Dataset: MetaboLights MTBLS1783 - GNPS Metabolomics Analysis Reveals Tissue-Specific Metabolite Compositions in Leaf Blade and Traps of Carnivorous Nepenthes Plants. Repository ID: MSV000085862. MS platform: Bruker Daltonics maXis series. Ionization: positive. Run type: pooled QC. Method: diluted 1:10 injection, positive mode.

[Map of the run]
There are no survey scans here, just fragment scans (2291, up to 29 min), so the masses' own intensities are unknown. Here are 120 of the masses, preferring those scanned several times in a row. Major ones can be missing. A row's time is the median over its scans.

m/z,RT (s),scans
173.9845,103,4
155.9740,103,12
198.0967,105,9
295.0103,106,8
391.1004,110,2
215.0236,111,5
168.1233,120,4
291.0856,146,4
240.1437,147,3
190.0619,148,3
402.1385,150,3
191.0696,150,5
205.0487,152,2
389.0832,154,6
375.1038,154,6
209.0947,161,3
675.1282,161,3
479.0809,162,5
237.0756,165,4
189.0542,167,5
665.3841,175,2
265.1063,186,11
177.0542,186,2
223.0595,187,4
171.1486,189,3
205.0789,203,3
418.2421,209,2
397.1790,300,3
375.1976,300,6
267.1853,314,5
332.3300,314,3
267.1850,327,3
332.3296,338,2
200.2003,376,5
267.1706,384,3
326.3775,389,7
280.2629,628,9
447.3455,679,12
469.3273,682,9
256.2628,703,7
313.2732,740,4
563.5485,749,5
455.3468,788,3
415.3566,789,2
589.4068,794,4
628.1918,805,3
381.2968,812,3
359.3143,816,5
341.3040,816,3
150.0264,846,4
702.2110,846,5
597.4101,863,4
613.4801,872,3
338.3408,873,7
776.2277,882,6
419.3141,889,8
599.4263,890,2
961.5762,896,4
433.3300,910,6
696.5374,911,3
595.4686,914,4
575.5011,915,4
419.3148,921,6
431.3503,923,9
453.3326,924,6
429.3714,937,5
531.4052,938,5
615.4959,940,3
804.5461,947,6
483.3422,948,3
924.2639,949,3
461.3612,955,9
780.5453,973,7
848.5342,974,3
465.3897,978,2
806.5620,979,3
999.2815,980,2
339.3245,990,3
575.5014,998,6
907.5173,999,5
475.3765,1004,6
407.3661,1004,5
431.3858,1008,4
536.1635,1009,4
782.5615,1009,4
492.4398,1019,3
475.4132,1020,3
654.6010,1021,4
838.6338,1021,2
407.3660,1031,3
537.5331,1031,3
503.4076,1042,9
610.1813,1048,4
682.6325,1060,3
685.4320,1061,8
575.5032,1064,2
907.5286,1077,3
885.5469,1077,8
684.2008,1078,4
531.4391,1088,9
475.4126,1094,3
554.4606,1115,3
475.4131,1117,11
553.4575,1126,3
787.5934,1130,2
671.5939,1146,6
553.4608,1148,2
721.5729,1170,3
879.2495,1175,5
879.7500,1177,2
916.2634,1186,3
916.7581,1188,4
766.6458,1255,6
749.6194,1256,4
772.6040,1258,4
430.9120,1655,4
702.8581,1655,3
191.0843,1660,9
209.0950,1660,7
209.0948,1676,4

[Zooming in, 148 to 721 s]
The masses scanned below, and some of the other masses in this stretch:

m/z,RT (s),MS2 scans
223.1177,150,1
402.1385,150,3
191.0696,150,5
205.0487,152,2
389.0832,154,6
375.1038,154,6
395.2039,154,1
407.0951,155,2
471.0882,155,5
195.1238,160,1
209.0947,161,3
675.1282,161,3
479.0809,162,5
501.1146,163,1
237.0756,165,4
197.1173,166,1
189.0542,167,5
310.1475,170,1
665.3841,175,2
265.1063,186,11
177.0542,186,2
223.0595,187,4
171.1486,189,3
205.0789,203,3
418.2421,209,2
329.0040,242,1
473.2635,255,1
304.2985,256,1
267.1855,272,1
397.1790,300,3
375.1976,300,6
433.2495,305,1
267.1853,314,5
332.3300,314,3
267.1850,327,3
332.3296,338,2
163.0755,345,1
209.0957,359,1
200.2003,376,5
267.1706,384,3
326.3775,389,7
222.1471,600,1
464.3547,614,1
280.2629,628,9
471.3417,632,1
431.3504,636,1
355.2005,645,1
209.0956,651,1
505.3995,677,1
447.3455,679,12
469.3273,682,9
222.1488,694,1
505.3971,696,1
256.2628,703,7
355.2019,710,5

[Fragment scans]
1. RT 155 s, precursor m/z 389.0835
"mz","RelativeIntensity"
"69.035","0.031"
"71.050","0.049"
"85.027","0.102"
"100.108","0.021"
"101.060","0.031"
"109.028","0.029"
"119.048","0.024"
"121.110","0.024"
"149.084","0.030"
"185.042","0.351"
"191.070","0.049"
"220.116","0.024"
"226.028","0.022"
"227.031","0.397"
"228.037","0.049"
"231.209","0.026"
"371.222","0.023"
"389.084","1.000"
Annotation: C17H18NaO9+; most likely C17H18O9 as [M+Na]+. No structure assigned. A better scan would help confirm this. Estimated probability 0.83.
Structure candidates for C17H18O9 [M+Na]+, most likely first:
- 13% Psoralenoside, O=C(O)C=Cc1cc2ccoc2cc1OC1OC(CO)C(O)C(O)C1O
- 4% Isopsoralenoside, O=C(O)C=Cc1ccc2occc2c1OC1OC(CO)C(O)C(O)C1O
- 83% none of these

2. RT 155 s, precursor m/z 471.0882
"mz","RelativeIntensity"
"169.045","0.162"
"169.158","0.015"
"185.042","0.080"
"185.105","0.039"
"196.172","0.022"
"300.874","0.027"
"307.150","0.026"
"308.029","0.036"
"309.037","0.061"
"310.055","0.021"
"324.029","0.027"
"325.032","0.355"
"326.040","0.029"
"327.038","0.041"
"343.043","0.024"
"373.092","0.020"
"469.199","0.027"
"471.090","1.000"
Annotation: Precursor loses C6H10O4 to 325.032, C6H10O5 to 309.037. Tentatively quercitrin, CC1OC(Oc2c(-c3ccc(O)c(O)c3)oc3cc(O)cc(O)c3c2=O)C(O)C(O)C1O or a related isomer (C21H20O11, [M+Na]+). Estimated probability 0.52. Class: Flavonoids. A better scan would help confirm this.

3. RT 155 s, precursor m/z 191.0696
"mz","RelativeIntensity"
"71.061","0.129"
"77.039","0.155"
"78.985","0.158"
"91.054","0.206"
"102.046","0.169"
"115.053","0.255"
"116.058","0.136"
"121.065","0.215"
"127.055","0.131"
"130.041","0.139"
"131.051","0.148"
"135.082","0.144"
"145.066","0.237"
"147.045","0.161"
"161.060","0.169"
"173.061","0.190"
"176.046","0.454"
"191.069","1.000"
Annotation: Precursor loses CH2O to 161.060, CH2O2 to 145.066, CH2O2 + H2O to 127.055. The ion is C11H11O3+. A better scan would help confirm this.

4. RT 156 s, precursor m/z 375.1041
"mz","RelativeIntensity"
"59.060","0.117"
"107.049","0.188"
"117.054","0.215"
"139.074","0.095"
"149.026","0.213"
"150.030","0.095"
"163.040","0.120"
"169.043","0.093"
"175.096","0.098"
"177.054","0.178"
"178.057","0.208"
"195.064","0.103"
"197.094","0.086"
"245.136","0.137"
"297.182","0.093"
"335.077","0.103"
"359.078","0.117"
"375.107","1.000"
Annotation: Fragments with one fitting formula: 59.060 C2H7N2+.

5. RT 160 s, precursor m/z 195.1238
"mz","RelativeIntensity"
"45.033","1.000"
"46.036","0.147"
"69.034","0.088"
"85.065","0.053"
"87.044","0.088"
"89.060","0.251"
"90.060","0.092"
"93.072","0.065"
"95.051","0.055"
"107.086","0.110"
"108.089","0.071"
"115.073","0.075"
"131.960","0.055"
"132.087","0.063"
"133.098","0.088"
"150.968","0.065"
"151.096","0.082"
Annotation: Fragments with one fitting formula: 89.060 C4H9O2+, 45.033 C2H5O+. Possible markers: 89.060 (polyethylene glycol unit).

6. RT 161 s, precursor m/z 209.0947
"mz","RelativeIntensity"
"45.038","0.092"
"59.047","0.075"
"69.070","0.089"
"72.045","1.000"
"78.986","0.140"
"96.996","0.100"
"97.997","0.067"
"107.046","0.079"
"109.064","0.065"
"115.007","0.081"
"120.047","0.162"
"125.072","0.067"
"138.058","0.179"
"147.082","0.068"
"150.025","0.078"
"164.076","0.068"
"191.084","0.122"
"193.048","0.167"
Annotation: Precursor loses H2O to 191.084. Ion formula probably C7H17N2O3S+. A better scan would help confirm this. Estimated probability 0.83.

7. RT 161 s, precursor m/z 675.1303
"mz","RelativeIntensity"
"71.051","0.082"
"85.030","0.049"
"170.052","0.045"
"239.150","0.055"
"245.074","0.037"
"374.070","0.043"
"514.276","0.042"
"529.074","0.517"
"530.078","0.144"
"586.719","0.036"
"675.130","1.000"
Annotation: Precursor loses C6H10O4 to 529.074. Ion formula probably C32H28NaO15+. Estimated probability 0.63.

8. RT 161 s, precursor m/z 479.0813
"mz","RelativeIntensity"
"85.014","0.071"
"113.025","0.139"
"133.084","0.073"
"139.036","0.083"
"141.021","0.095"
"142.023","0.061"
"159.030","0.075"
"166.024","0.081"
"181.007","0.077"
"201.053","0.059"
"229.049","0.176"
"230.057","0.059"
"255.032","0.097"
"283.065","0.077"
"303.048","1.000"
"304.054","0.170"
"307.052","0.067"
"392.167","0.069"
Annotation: The ion is C21H19O13+.

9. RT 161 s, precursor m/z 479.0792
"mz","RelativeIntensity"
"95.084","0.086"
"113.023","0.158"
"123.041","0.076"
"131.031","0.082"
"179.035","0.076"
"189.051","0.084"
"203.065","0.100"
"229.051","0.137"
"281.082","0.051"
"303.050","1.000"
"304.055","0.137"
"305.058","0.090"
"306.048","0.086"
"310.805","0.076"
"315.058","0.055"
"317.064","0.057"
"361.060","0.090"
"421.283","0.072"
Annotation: Precursor loses C6H8O6 to 303.050. Tentatively Quercetin-3-O-glucuronide, O=C(O)C1OC(Oc2c(-c3ccc(O)c(O)c3)oc3cc(O)cc(O)c3c2=O)C(O)C(O)C1O or a related isomer (C21H18O13, [M+H]+). Estimated probability 0.60. Class: Flavonoids.
Structure candidates for C21H18O13 [M+H]+, most likely first:
- 39% Quercetin-3-O-glucuronide, O=C(O)C1OC(Oc2c(-c3ccc(O)c(O)c3)oc3cc(O)cc(O)c3c2=O)C(O)C(O)C1O
- 61% none of these

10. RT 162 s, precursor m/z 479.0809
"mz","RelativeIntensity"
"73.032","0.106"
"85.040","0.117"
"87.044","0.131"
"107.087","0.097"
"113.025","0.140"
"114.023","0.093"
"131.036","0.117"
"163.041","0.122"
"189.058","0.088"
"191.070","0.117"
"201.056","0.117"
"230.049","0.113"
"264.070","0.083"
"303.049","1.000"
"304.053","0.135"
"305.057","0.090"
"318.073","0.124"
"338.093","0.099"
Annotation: [M+H]+ of C21H18O13; probably Quercetin-3-O-glucuronide, O=C(O)C1OC(Oc2c(-c3ccc(O)c(O)c3)oc3cc(O)cc(O)c3c2=O)C(O)C(O)C1O or a near isomer. Estimated probability 0.89. Class: Flavonoids.

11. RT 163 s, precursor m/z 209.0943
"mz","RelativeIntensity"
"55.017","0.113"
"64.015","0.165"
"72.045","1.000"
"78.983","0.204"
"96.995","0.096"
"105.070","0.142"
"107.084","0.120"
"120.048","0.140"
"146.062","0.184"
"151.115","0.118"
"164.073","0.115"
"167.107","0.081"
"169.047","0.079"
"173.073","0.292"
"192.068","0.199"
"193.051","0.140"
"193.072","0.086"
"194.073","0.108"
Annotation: Precursor loses NH3 to 192.068, 2 H2O to 173.073, CH3NO to 164.073. C7H17N2O3S+; most likely C7H16N2O3S as [M+H]+. No structure assigned. A better scan would help confirm this. Estimated probability 0.89.

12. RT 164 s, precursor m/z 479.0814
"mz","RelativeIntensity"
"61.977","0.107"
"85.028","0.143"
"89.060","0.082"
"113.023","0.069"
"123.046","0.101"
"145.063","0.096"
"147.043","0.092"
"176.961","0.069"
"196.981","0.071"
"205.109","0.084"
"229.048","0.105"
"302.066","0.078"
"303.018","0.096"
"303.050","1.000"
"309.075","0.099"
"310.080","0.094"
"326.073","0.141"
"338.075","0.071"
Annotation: Precursor loses C6H8O6 to 303.050. Tentatively Quercetin-3-O-glucuronide, O=C(O)C1OC(Oc2c(-c3ccc(O)c(O)c3)oc3cc(O)cc(O)c3c2=O)C(O)C(O)C1O or a related isomer (C21H18O13, [M+H]+). Estimated probability 0.68. Class: Flavonoids.
Structure candidates for C21H18O13 [M+H]+, most likely first:
- 26% Quercetin-3-O-glucuronide, O=C(O)C1OC(Oc2c(-c3ccc(O)c(O)c3)oc3cc(O)cc(O)c3c2=O)C(O)C(O)C1O
- 74% none of these

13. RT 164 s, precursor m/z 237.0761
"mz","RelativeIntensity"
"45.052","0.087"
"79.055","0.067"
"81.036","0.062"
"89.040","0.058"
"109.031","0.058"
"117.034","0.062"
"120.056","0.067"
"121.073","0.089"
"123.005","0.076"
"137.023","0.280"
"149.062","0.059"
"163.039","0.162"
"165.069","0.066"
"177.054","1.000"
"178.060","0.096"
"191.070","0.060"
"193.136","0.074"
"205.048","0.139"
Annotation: Ion formula probably C12H13O5+. A better scan would help confirm this.

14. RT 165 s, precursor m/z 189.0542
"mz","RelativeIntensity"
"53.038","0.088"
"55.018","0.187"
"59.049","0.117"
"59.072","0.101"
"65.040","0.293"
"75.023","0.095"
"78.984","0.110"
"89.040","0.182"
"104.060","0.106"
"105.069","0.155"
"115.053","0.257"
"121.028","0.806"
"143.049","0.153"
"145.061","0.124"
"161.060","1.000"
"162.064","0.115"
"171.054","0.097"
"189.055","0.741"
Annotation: Precursor loses CO to 161.060, CH2O2 to 143.049. C11H9O3+; most likely C11H8O3 as [M+H]+. No structure assigned. A better scan would help confirm this. Estimated probability 0.83.
Structure candidates for C11H8O3 [M+H]+, most likely first:
- 9% 7-Methyljuglone, Cc1cc(O)c2c(c1)C(=O)C=CC2=O
- 7% Phthiocol, CC1=C(O)c2ccccc2C(=O)C1=O
- 6% Plumbagin, CC1=CC(=O)c2c(O)cccc2C1=O
- 78% none of these

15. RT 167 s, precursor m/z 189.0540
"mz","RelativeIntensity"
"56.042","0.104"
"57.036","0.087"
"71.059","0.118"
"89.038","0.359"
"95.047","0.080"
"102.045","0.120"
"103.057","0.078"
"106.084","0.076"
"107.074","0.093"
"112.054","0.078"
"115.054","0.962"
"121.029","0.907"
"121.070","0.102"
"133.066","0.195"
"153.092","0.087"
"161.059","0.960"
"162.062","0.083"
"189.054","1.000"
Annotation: Precursor loses CO to 161.059, C2H2O3 to 115.054. C11H9O3+; most likely C11H8O3 as [M+H]+. No structure assigned. A better scan would help confirm this. Estimated probability 0.83.
Structure candidates for C11H8O3 [M+H]+, most likely first:
- 9% 7-Methyljuglone, Cc1cc(O)c2c(c1)C(=O)C=CC2=O
- 7% Phthiocol, CC1=C(O)c2ccccc2C(=O)C1=O
- 6% Plumbagin, CC1=CC(=O)c2c(O)cccc2C1=O
- 78% none of these

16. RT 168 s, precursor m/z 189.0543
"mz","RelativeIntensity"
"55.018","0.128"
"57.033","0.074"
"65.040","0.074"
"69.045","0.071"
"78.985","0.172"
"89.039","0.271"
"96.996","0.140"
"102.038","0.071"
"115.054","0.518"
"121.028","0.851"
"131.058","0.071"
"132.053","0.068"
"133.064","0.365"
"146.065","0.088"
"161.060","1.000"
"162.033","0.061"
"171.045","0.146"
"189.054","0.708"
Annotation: Precursor loses H2O to 171.045, CO to 161.060, C2H2O3 to 115.054. [M+H]+ of C11H8O3; best candidate, uncertain: Plumbagin, CC1=CC(=O)c2c(O)cccc2C1=O. Estimated probability 0.57. Class: Naphthalenes.
Structure candidates for C11H8O3 [M+H]+, most likely first:
- 57% Plumbagin, CC1=CC(=O)c2c(O)cccc2C1=O
- 7% Isoplumbagin, CC1=CC(=O)c2cccc(O)c2C1=O
- 36% none of these

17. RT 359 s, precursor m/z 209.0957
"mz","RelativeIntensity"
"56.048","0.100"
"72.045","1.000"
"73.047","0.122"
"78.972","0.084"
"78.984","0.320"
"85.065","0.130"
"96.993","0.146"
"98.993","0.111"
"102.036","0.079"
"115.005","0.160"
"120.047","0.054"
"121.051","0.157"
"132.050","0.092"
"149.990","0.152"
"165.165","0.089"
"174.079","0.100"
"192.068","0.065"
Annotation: Ion formula probably C7H17N2O3S+. A better scan would help confirm this. Estimated probability 0.70.

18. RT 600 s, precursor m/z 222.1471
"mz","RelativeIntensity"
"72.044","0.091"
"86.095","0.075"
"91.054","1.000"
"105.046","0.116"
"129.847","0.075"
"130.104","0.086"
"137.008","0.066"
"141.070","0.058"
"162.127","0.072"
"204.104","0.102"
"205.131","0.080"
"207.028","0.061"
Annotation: Fragments with one fitting formula: 91.054 C7H7+. Possible markers: 91.054 (benzyl or tropylium).

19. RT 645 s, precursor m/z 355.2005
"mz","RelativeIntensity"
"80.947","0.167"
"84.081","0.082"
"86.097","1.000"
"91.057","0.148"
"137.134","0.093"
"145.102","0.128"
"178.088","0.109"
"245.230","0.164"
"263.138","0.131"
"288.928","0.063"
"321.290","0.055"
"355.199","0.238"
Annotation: Ion formula probably C21H27N2O3+. A better scan would help confirm this. Estimated probability 0.77.

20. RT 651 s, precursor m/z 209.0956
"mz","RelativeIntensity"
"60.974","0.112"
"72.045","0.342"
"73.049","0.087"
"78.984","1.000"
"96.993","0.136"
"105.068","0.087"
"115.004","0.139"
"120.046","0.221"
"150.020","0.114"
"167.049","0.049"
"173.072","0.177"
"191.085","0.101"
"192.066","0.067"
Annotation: Ion formula probably C7H17N2O3S+. The call may need more than this one scan. Estimated probability 0.72.

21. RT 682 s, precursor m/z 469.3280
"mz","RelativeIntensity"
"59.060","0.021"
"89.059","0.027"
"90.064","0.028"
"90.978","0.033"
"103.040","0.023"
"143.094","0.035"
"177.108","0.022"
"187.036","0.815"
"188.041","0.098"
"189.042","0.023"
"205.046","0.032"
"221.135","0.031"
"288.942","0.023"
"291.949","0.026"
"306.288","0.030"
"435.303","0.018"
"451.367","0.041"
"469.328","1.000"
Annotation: Ion formula probably C28H46NaO4+. Another ion of the same compound would help confirm this. Estimated probability 0.89.

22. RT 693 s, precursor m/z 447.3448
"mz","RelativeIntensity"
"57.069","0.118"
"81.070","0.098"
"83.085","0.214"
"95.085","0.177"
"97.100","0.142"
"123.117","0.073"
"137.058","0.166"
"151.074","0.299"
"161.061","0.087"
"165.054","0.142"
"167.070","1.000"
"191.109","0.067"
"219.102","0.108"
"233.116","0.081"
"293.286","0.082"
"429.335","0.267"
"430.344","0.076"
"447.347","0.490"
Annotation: Precursor loses H2O to 429.335. The ion is C28H47O4+. A better scan would help confirm this. Estimated probability 0.96.

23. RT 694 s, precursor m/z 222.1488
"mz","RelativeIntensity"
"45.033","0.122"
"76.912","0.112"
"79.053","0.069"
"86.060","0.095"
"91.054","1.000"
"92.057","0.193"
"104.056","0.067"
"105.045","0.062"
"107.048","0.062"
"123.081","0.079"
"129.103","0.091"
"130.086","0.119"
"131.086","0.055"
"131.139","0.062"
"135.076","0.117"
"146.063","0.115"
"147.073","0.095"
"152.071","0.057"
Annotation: Ion formula probably C13H20NO2+. Estimated probability 0.60.

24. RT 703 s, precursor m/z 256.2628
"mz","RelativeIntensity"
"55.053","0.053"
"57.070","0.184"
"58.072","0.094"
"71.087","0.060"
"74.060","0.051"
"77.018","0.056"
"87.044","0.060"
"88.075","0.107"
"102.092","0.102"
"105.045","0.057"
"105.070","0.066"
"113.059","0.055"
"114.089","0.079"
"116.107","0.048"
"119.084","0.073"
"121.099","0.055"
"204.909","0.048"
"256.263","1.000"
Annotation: C16H34NO+; most likely C16H33NO as [M+H]+. No structure assigned.

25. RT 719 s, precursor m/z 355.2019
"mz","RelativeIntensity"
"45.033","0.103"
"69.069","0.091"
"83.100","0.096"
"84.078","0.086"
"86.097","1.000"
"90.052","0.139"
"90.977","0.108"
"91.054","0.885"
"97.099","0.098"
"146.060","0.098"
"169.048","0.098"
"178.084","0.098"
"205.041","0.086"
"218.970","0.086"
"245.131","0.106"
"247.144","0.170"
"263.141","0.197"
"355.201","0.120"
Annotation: Ion formula probably C21H27N2O3+. A better scan would help confirm this. Estimated probability 0.87.

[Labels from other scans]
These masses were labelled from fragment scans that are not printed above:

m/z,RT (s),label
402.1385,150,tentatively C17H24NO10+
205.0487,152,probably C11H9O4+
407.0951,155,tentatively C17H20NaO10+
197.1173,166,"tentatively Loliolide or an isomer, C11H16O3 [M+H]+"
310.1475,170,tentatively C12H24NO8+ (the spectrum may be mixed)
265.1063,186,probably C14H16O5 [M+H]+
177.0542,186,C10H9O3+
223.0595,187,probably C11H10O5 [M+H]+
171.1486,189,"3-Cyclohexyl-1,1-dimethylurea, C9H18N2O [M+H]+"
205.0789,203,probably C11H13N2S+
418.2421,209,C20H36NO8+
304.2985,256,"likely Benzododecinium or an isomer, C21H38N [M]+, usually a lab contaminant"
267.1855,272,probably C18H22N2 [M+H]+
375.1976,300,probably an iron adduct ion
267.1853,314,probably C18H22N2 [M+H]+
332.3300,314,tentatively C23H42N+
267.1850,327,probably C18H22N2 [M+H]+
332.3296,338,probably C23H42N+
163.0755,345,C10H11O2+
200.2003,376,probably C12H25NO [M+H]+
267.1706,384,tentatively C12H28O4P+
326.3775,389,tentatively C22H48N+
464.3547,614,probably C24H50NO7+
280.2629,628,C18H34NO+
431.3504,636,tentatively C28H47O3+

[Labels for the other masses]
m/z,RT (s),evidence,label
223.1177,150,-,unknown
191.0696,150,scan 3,probably C11H11O3+
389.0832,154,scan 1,probably C17H18O9 [M+Na]+
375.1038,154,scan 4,unknown
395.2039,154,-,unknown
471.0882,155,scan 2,"tentatively quercitrin or an isomer, C21H20O11 [M+Na]+"
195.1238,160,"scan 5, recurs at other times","unknown (perhaps background, or a peak's tail)"
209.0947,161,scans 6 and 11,probably C7H16N2O3S [M+H]+
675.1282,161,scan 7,tentatively C32H28NaO15+
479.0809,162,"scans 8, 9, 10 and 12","likely Quercetin-3-O-glucuronide or an isomer, C21H18O13 [M+H]+"
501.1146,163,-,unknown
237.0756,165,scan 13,tentatively C12H13O5+
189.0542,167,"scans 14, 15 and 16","tentatively Plumbagin, C11H8O3 [M+H]+"
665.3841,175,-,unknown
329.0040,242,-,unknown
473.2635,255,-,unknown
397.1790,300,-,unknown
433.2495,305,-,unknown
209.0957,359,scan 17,tentatively C7H17N2O3S+
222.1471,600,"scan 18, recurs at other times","unknown (perhaps background, or a peak's tail)"
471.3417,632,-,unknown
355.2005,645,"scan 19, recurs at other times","tentatively C21H27N2O3+ (perhaps background, or a peak's tail)"
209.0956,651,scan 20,tentatively C7H17N2O3S+
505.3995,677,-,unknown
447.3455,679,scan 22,probably C28H47O4+
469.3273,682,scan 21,tentatively C28H46NaO4+
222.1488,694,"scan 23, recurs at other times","tentatively C13H20NO2+ (perhaps background, or a peak's tail)"
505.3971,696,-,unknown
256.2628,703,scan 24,probably C16H33NO [M+H]+
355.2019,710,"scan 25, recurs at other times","tentatively C21H27N2O3+ (perhaps background, or a peak's tail)"